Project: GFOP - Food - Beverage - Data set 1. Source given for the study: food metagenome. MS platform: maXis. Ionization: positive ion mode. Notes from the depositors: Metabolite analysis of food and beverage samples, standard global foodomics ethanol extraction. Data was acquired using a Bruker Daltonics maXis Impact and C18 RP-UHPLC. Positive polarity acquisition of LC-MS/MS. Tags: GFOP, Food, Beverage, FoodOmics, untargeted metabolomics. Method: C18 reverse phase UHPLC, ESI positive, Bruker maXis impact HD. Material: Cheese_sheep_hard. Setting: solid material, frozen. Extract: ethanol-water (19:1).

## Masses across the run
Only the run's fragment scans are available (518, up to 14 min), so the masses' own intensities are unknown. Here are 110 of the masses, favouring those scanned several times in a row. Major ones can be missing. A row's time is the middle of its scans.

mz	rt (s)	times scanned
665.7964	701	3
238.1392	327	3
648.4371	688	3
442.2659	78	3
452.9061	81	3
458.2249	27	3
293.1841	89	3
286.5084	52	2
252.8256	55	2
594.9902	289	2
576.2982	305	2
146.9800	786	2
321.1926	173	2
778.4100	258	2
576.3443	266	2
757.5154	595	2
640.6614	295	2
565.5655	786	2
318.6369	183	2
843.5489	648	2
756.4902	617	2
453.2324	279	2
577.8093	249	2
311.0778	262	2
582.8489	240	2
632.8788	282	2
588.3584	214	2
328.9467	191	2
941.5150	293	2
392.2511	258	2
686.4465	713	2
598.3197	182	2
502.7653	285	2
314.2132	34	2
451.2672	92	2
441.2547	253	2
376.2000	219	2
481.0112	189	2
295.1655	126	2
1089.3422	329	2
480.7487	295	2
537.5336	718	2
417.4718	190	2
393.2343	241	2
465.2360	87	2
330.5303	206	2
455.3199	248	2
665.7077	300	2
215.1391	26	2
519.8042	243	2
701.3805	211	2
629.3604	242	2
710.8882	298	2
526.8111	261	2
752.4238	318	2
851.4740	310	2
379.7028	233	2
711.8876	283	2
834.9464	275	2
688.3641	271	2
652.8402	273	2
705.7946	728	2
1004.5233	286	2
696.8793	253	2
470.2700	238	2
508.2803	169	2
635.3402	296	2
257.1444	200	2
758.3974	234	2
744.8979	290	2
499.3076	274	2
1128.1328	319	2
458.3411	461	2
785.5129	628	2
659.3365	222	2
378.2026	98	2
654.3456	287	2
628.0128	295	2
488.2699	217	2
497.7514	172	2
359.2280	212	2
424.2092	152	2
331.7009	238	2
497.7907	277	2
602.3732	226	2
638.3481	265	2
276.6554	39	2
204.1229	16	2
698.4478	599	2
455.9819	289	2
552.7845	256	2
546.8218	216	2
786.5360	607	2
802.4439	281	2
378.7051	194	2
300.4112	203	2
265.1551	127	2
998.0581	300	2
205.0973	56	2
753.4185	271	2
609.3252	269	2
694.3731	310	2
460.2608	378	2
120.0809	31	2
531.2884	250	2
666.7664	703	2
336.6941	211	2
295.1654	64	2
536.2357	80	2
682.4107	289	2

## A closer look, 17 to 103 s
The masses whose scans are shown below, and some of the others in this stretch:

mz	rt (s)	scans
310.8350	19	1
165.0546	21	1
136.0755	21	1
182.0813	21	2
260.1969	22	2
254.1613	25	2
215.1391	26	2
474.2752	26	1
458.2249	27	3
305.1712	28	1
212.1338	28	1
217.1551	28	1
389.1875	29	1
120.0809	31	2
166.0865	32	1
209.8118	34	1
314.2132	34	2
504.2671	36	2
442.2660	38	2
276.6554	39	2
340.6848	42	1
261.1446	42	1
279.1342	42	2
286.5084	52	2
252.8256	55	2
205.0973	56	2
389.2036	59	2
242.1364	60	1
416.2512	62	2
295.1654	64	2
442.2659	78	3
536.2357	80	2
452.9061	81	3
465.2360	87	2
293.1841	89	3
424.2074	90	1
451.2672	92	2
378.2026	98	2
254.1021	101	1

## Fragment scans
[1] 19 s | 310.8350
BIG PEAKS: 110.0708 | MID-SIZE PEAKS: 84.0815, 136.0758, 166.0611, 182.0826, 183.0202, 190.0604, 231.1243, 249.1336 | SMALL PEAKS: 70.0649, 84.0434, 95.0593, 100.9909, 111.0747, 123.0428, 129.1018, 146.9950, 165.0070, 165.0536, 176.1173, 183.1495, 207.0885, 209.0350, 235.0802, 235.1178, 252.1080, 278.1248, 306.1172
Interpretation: Low-mass fragments fit 110.0708 C5H8N3+, 84.0815 C5H10N+, 70.0649 C4H8N+. Possible markers: 110.0708 (histidine immonium), 84.0815 (lysine or pipecolate immonium). No formula scored well. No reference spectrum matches.

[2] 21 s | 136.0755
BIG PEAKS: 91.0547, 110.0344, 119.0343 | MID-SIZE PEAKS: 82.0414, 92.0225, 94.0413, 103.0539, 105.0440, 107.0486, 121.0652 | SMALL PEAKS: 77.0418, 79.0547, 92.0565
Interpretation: Tentative composition C8H10NO+. This scan alone may not settle the call.

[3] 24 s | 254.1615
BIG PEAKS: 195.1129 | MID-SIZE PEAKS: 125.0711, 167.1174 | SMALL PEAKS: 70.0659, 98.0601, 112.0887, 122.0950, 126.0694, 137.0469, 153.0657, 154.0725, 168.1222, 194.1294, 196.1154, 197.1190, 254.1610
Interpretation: [M+H]+ of C11H19N5O2; a weak lead is Verpacamide A, NC(N)=NCCCC1NC(=O)C2CCCN2C1=O or something close to it. Class: Carboxylic acids and derivatives.
Peak formulas, by exact mass: m/z 254.1610 C11H20N5O2+ precursor; m/z 195.1129 C10H15N2O2+ (CH5N3 lost); m/z 194.1294 C10H16N3O+ (CH4N2O lost); m/z 167.1174 C9H15N2O+ (C2H5N3O lost); m/z 125.0711 C6H9N2O+ (C5H11N3O lost); m/z 98.0601 C5H8NO+ (C6H12N4O lost)

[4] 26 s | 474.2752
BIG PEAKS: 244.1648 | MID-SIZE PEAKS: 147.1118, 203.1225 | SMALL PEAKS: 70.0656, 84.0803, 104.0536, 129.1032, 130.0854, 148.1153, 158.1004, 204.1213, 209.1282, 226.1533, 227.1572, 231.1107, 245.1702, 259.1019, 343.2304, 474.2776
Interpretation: Tentative composition C21H40N5O5S+.
Peak formulas, by exact mass: m/z 474.2776 C21H40N5O5S+ precursor; m/z 244.1648 C11H22N3O3+; m/z 226.1533 C11H20N3O2+; m/z 158.1004 C8H16NS+; m/z 147.1118 C6H15N2O2+; m/z 130.0854 C6H12NO2+; m/z 104.0536 C4H10NS+; m/z 84.0803 C5H10N+

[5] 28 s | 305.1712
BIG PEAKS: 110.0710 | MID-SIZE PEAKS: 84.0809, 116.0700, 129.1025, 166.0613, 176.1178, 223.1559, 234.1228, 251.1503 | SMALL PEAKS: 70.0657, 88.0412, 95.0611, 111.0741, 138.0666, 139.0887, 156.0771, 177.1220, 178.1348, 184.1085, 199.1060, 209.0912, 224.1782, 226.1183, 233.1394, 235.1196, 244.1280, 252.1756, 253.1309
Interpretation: Low-mass fragments fit 129.1025 C6H13N2O+, 116.0700 C5H10NO2+, 95.0611 C5H7N2+, 84.0809 C5H10N+. Possible markers: 84.0809 (lysine or pipecolate immonium). No formula scored well. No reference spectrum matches.

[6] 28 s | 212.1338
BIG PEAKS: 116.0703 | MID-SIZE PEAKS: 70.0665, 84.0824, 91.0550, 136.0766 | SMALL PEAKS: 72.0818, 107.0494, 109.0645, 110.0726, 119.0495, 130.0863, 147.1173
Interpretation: No formula scored well. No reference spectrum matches.

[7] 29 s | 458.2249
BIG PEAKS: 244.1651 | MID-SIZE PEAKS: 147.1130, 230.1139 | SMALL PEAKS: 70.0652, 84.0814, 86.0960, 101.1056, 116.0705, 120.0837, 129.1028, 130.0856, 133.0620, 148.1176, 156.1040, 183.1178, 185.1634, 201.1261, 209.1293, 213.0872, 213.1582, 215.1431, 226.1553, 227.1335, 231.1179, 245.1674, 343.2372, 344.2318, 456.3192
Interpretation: Likely formula C19H31N5O8 ([M+H]+, ion C19H32N5O8+). This scan alone may not settle the call.
Peak formulas, by exact mass: m/z 244.1651 C11H22N3O3+; m/z 230.1139 C9H16N3O4+; m/z 226.1553 C11H20N3O2+; m/z 213.0872 C9H13N2O4+; m/z 147.1130 C6H15N2O2+; m/z 129.1028 C6H13N2O+; m/z 86.0960 C5H12N+; m/z 70.0652 C4H8N+
Candidates for C19H31N5O8 [M+H]+, with the chance of each: CC(C)C(NC(=O)C(N)CCC(=O)O)C(=O)N1CCCC1C(=O)NC(CC(N)=O)C(=O)O (in silico) (17%); none of these (83%)

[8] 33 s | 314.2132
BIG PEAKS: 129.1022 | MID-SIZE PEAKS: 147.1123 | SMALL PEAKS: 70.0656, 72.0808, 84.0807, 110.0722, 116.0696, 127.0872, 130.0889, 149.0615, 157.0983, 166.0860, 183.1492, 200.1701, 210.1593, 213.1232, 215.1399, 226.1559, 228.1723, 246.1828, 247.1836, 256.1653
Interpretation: Low-mass fragments fit 84.0807 C5H10N+, 72.0808 C4H10N+, 70.0656 C4H8N+. No formula scored well. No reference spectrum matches.

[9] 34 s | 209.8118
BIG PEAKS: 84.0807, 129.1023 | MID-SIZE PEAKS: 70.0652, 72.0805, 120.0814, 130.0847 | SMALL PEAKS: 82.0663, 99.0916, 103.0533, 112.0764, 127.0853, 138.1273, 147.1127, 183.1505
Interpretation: No formula scored well. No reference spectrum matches.

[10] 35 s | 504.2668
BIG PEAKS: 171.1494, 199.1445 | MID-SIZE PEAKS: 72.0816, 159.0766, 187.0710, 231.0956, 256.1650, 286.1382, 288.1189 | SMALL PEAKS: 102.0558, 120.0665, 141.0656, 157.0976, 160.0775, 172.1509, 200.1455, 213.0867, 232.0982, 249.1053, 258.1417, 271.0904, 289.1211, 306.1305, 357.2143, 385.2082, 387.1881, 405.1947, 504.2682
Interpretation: Likely formula C21H37N5O9 ([M+H]+, ion C21H38N5O9+).
Peak formulas, by exact mass: m/z 504.2682 C21H38N5O9+ precursor; m/z 387.1881 C16H27N4O7+ (C5H11NO2 lost); m/z 385.2082 C17H29N4O6+ (C4H9NO3 lost); m/z 288.1189 C11H18N3O6+; m/z 286.1382 C12H20N3O5+; m/z 258.1417 C6H20N5O6+; m/z 256.1650 C12H22N3O3+; m/z 231.0956 C7H13N5O4+•; m/z 213.0867 C9H13N2O4+; m/z 199.1445 C10H19N2O2+; m/z 187.0710 C7H11N2O4+; m/z 171.1494 C9H19N2O+; m/z 159.0766 C6H11N2O3+; m/z 157.0976 C7H13N2O2+; m/z 141.0656 C6H9N2O2+; m/z 102.0558 C4H8NO2+; m/z 72.0816 C4H10N+
Candidates for C21H37N5O9 [M+H]+, with the chance of each: CC(C)C(N)C(=O)NC(C(=O)NCC(=O)NC(CCC(=O)O)C(=O)NC(C(=O)O)C(C)O)C(C)C (in silico) (12%); none of these (88%)

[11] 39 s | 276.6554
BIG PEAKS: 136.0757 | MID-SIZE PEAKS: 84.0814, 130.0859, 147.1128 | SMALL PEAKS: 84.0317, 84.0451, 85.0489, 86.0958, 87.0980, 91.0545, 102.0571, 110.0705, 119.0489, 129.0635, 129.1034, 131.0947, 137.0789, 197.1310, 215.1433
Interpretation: No formula scored well. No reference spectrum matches.

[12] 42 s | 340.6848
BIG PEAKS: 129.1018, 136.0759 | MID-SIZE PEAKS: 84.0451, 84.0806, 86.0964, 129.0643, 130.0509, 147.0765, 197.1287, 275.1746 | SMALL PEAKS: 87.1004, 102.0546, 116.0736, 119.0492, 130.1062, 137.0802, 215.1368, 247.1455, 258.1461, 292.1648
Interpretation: Low-mass fragments fit 136.0759 C8H10NO+, 102.0546 C4H8NO2+, 86.0964 C5H12N+, 84.0806 C5H10N+, 84.0451 C4H6NO+. Possible markers: 136.0759 (tyrosine immonium), 86.0964 (leucine or isoleucine immonium), 84.0806 (lysine or pipecolate immonium). No formula scored well. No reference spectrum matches.

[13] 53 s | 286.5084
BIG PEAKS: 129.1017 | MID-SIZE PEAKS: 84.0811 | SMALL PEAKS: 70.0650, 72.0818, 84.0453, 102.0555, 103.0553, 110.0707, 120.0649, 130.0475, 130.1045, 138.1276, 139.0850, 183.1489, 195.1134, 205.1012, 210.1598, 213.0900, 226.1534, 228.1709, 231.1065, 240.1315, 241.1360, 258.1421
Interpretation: Low-mass fragments fit 84.0811 C5H10N+, 70.0650 C4H8N+. Possible markers: 84.0811 (lysine or pipecolate immonium). No formula scored well. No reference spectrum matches.

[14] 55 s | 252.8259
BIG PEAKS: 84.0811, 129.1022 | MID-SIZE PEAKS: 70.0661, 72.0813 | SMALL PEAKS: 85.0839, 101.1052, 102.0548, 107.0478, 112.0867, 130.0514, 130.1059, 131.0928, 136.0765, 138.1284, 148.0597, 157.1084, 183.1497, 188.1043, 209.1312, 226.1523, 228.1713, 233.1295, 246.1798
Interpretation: No formula scored well. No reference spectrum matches.

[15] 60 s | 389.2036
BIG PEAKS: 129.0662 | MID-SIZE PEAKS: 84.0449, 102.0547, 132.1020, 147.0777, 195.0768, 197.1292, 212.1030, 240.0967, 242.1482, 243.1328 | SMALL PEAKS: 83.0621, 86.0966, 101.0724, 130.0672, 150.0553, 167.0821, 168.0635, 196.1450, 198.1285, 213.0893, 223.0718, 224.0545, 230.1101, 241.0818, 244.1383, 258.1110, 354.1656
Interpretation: [M+H]+ of C16H28N4O7; a weak lead is Glu-Gln-Leu, CC(C)CC(NC(=O)C(CCC(N)=O)NC(=O)C(N)CCC(=O)O)C(=O)O or something close to it. Class: Carboxylic acids and derivatives.
Peak formulas, by exact mass: m/z 354.1656 C16H24N3O6+ (H2O + NH3 lost); m/z 243.1328 C11H19N2O4+ (C5H10N2O3 lost); m/z 242.1482 C11H20N3O3+ (C5H9NO4 lost); m/z 241.0818 C10H13N2O5+ (C6H16N2O2 lost); m/z 240.0967 C10H14N3O4+ (C6H15NO3 lost); m/z 212.1030 C9H14N3O3+ (C7H15NO4 lost); m/z 198.1285 C14H16N+; m/z 197.1292 C10H17N2O2+ (C6H12N2O5 lost); m/z 195.0768 C9H11N2O3+ (C7H18N2O4 lost); m/z 167.0821 C8H11N2O2+; m/z 150.0553 C8H8NO2+; m/z 132.1020 C6H14NO2+; m/z 129.0662 C5H9N2O2+; m/z 102.0547 C4H8NO2+; m/z 86.0966 C5H12N+; m/z 84.0449 C4H6NO+
Candidates for C16H28N4O7 [M+H]+, with the chance of each: Glu-Gln-Leu, CC(C)CC(NC(=O)C(CCC(N)=O)NC(=O)C(N)CCC(=O)O)C(=O)O (24%); Glu-Gln-Ile, CCC(C)C(NC(=O)C(CCC(N)=O)NC(=O)C(N)CCC(=O)O)C(=O)O (6%); Gln-Glu-Leu, CC(C)CC(NC(=O)C(CCC(=O)O)NC(=O)C(N)CCC(N)=O)C(=O)O (3%); none of these (67%)

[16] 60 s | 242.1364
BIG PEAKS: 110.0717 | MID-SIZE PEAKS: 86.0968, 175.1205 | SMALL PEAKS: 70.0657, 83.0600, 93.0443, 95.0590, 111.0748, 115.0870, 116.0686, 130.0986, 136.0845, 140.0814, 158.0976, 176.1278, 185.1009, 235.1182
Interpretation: Low-mass fragments fit 93.0443 C5H5N2+, 86.0968 C5H12N+, 83.0600 C4H7N2+, 70.0657 C4H8N+. Possible markers: 86.0968 (leucine or isoleucine immonium). No formula scored well. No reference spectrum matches.

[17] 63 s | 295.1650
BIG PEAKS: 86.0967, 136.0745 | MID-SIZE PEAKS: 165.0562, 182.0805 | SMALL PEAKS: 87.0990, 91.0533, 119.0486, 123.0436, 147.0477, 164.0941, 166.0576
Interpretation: [M+H]+ of C15H22N2O4; a weak lead is H-Leu-Tyr-OH, CC(C)CC(N)C(=O)NC(Cc1ccc(O)cc1)C(=O)O or something close to it. Class: Carboxylic acids and derivatives.
Peak formulas, by exact mass: m/z 182.0805 C9H12NO3+ (C6H11NO lost); m/z 165.0562 C12H7N+•; m/z 136.0745 C8H10NO+ (C7H13NO3 lost); m/z 123.0436 C7H7O2+ (C8H16N2O2 lost); m/z 119.0486 C8H7O+ (C7H16N2O3 lost); m/z 91.0533 C7H7+; m/z 86.0967 C5H12N+

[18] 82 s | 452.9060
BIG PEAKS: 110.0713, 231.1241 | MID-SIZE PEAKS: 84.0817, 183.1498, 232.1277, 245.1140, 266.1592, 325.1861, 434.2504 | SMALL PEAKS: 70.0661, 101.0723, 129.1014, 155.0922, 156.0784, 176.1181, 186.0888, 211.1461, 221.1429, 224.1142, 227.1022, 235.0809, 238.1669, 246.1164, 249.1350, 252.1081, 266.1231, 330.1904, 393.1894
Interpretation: Low-mass fragments fit 155.0922 C6H11N4O+, 84.0817 C5H10N+. Possible markers: 84.0817 (lysine or pipecolate immonium). No formula scored well. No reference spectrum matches.

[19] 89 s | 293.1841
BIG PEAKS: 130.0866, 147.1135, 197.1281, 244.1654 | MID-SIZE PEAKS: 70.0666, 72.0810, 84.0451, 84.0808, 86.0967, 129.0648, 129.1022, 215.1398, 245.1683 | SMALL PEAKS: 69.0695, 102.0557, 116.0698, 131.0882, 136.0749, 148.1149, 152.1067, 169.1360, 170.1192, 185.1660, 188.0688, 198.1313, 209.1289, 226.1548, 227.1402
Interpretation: Low-mass fragments fit 130.0866 C6H12NO2+, 102.0557 C4H8NO2+, 86.0967 C5H12N+, 84.0808 C5H10N+, 84.0451 C4H6NO+, 72.0810 C4H10N+, 69.0695 C5H9+. Possible markers: 86.0967 (leucine or isoleucine immonium), 84.0808 (lysine or pipecolate immonium), 84.0451 (glutamate or glutamine fragment). No formula scored well. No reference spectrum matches.

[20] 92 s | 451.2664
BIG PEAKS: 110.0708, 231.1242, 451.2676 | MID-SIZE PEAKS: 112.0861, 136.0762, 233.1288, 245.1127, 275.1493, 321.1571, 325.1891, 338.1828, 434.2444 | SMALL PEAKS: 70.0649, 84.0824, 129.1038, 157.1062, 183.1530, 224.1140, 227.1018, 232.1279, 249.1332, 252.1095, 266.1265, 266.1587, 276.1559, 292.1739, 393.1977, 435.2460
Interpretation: [M+H]+ of C21H34N6O5; a weak lead is Arg-Tyr-Ile, CCC(C)C(NC(=O)C(Cc1ccc(O)cc1)NC(=O)C(N)CCCN=C(N)N)C(=O)O or something close to it. Class: Polypeptides. This scan alone may not settle the call.
Peak formulas, by exact mass: m/z 451.2676 C21H35N6O5+ precursor; m/z 338.1828 C15H24N5O4+ (C6H11NO lost); m/z 276.1559 C11H22N3O5+ (C10H13N3 lost); m/z 275.1493 C14H19N4O2+ (C7H16N2O3 lost); m/z 252.1095 C10H14N5O3+ (C11H21NO2 lost); m/z 249.1332 C12H17N4O2+; m/z 231.1242 C12H15N4O+; m/z 227.1018 C10H15N2O4+; m/z 224.1140 C9H14N5O2+; m/z 136.0762 C8H10NO+; m/z 112.0861 C5H10N3+; m/z 110.0708 C5H8N3+; m/z 70.0649 C4H8N+

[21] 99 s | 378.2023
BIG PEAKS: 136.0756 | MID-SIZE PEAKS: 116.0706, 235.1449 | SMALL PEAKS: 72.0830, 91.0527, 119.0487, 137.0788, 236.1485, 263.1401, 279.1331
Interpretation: Likely Tyr-Val-Pro, CC(C)C(NC(=O)C(N)Cc1ccc(O)cc1)C(=O)N1CCCC1C(=O)O or a close isomer (C19H27N3O5, [M+H]+). Class: Carboxylic acids and derivatives.
Peak formulas, by exact mass: m/z 279.1331 C14H19N2O4+ (C5H9NO lost); m/z 235.1449 C13H19N2O2+ (C6H9NO3 lost); m/z 136.0756 C8H10NO+; m/z 116.0706 C5H10NO2+

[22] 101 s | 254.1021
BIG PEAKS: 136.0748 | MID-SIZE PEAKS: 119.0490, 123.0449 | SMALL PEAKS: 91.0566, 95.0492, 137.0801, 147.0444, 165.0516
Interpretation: Tentatively N-Lactoyl-tyrosine (N-Lac-Tyr), CC(O)C(=O)NC(Cc1ccc(O)cc1)C(=O)O (C12H15NO5, [M+H]+). Class: Carboxylic acids and derivatives.
Peak formulas, by exact mass: m/z 147.0444 C9H7O2+ (C3H9NO3 lost); m/z 136.0748 C8H10NO+ (C4H6O4 lost); m/z 123.0449 C7H7O2+ (C5H9NO3 lost); m/z 119.0490 C8H7O+ (C4H9NO4 lost); m/z 95.0492 C6H7O+ (C6H9NO4 lost)
Candidates for C12H15NO5 [M+H]+, with the chance of each: N-Lactoyl-tyrosine (N-Lac-Tyr), CC(O)C(=O)NC(Cc1ccc(O)cc1)C(=O)O (67%); none of these (33%)

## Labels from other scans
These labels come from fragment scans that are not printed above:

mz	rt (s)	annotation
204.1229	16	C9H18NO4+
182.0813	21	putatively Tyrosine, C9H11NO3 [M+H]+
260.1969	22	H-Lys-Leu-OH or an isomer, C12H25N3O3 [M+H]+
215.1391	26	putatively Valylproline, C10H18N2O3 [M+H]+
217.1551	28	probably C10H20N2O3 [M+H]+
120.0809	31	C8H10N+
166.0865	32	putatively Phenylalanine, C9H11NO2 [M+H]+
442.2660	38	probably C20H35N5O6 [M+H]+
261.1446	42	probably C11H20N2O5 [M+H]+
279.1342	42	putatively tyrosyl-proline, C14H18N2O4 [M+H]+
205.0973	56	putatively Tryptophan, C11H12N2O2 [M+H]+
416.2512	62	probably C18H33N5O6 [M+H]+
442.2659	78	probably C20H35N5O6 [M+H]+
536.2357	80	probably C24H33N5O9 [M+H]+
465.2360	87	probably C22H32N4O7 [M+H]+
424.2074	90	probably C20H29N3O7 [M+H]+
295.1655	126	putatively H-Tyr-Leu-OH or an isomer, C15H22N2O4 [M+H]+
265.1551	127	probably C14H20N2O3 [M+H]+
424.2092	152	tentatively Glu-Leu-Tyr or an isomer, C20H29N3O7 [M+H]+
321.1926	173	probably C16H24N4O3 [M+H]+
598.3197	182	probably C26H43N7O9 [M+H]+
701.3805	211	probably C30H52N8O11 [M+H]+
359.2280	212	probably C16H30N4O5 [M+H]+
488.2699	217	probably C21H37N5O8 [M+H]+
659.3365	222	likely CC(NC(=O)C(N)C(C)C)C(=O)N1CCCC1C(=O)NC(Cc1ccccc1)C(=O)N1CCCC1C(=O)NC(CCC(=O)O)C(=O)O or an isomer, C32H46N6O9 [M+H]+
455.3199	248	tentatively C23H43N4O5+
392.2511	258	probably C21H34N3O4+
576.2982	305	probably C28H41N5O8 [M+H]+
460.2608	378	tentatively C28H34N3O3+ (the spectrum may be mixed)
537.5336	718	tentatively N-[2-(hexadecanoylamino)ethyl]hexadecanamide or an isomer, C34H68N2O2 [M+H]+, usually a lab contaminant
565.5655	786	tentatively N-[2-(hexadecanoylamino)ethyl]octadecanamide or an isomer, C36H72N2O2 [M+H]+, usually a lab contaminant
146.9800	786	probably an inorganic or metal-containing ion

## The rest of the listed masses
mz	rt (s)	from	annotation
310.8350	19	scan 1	unlabelled
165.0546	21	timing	probably [M+H-NH3]+ of the molecule that gives 182.0813 (putatively Tyrosine)
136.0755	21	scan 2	tentatively C8H10NO+
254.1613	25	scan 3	tentatively Verpacamide A or an isomer, C11H19N5O2 [M+H]+
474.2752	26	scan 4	tentatively C21H40N5O5S+
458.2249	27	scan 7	probably C19H31N5O8 [M+H]+
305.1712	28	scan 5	unlabelled
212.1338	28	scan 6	unlabelled
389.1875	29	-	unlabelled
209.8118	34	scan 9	unlabelled
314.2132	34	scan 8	unlabelled
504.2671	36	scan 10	probably C21H37N5O9 [M+H]+
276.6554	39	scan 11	unlabelled
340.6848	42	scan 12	unlabelled
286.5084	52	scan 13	unlabelled
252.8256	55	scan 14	unlabelled
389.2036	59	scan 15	tentatively Glu-Gln-Leu or an isomer, C16H28N4O7 [M+H]+
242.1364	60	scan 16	unlabelled
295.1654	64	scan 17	tentatively H-Leu-Tyr-OH or an isomer, C15H22N2O4 [M+H]+
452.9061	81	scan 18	unlabelled
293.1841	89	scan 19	unlabelled
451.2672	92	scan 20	tentatively Arg-Tyr-Ile or an isomer, C21H34N6O5 [M+H]+
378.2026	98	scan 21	likely Tyr-Val-Pro or an isomer, C19H27N3O5 [M+H]+
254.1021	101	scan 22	tentatively N-Lactoyl-tyrosine (N-Lac-Tyr), C12H15NO5 [M+H]+
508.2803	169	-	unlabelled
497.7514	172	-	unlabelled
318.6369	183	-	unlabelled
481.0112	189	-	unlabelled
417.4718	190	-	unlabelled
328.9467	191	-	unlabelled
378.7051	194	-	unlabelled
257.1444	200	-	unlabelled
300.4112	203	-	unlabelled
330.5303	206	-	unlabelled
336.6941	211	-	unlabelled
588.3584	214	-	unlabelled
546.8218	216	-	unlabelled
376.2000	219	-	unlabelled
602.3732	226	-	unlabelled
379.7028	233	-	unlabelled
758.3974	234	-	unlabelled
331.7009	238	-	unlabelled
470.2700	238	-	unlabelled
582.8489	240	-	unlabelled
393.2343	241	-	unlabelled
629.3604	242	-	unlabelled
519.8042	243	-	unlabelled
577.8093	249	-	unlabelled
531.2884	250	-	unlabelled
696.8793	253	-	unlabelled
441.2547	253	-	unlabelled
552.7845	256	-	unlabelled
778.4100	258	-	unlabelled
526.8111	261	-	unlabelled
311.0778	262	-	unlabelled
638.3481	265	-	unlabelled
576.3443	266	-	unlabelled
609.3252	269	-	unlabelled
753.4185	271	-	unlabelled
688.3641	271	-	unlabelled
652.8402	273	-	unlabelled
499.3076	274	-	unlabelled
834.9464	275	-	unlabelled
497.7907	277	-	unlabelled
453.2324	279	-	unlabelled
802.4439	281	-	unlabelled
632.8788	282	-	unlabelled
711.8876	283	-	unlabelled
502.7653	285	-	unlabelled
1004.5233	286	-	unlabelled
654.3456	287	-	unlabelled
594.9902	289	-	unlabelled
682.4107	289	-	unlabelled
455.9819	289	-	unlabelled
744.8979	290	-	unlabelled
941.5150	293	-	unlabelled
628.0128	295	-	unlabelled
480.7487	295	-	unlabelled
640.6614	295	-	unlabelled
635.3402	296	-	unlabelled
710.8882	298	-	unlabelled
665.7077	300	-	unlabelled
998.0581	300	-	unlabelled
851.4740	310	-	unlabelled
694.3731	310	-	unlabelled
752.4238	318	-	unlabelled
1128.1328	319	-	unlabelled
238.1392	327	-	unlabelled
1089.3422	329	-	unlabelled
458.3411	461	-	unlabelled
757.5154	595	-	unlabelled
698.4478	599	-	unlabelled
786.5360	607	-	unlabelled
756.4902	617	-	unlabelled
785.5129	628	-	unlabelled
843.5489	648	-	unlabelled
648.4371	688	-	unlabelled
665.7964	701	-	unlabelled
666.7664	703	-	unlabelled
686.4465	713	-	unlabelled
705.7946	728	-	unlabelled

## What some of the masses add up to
- At 21 s, 2 masses probably come from one molecule, putatively Tyrosine (C9H11NO3): 182.0813 [M+H]+ and 165.0546 [M+H-NH3]+.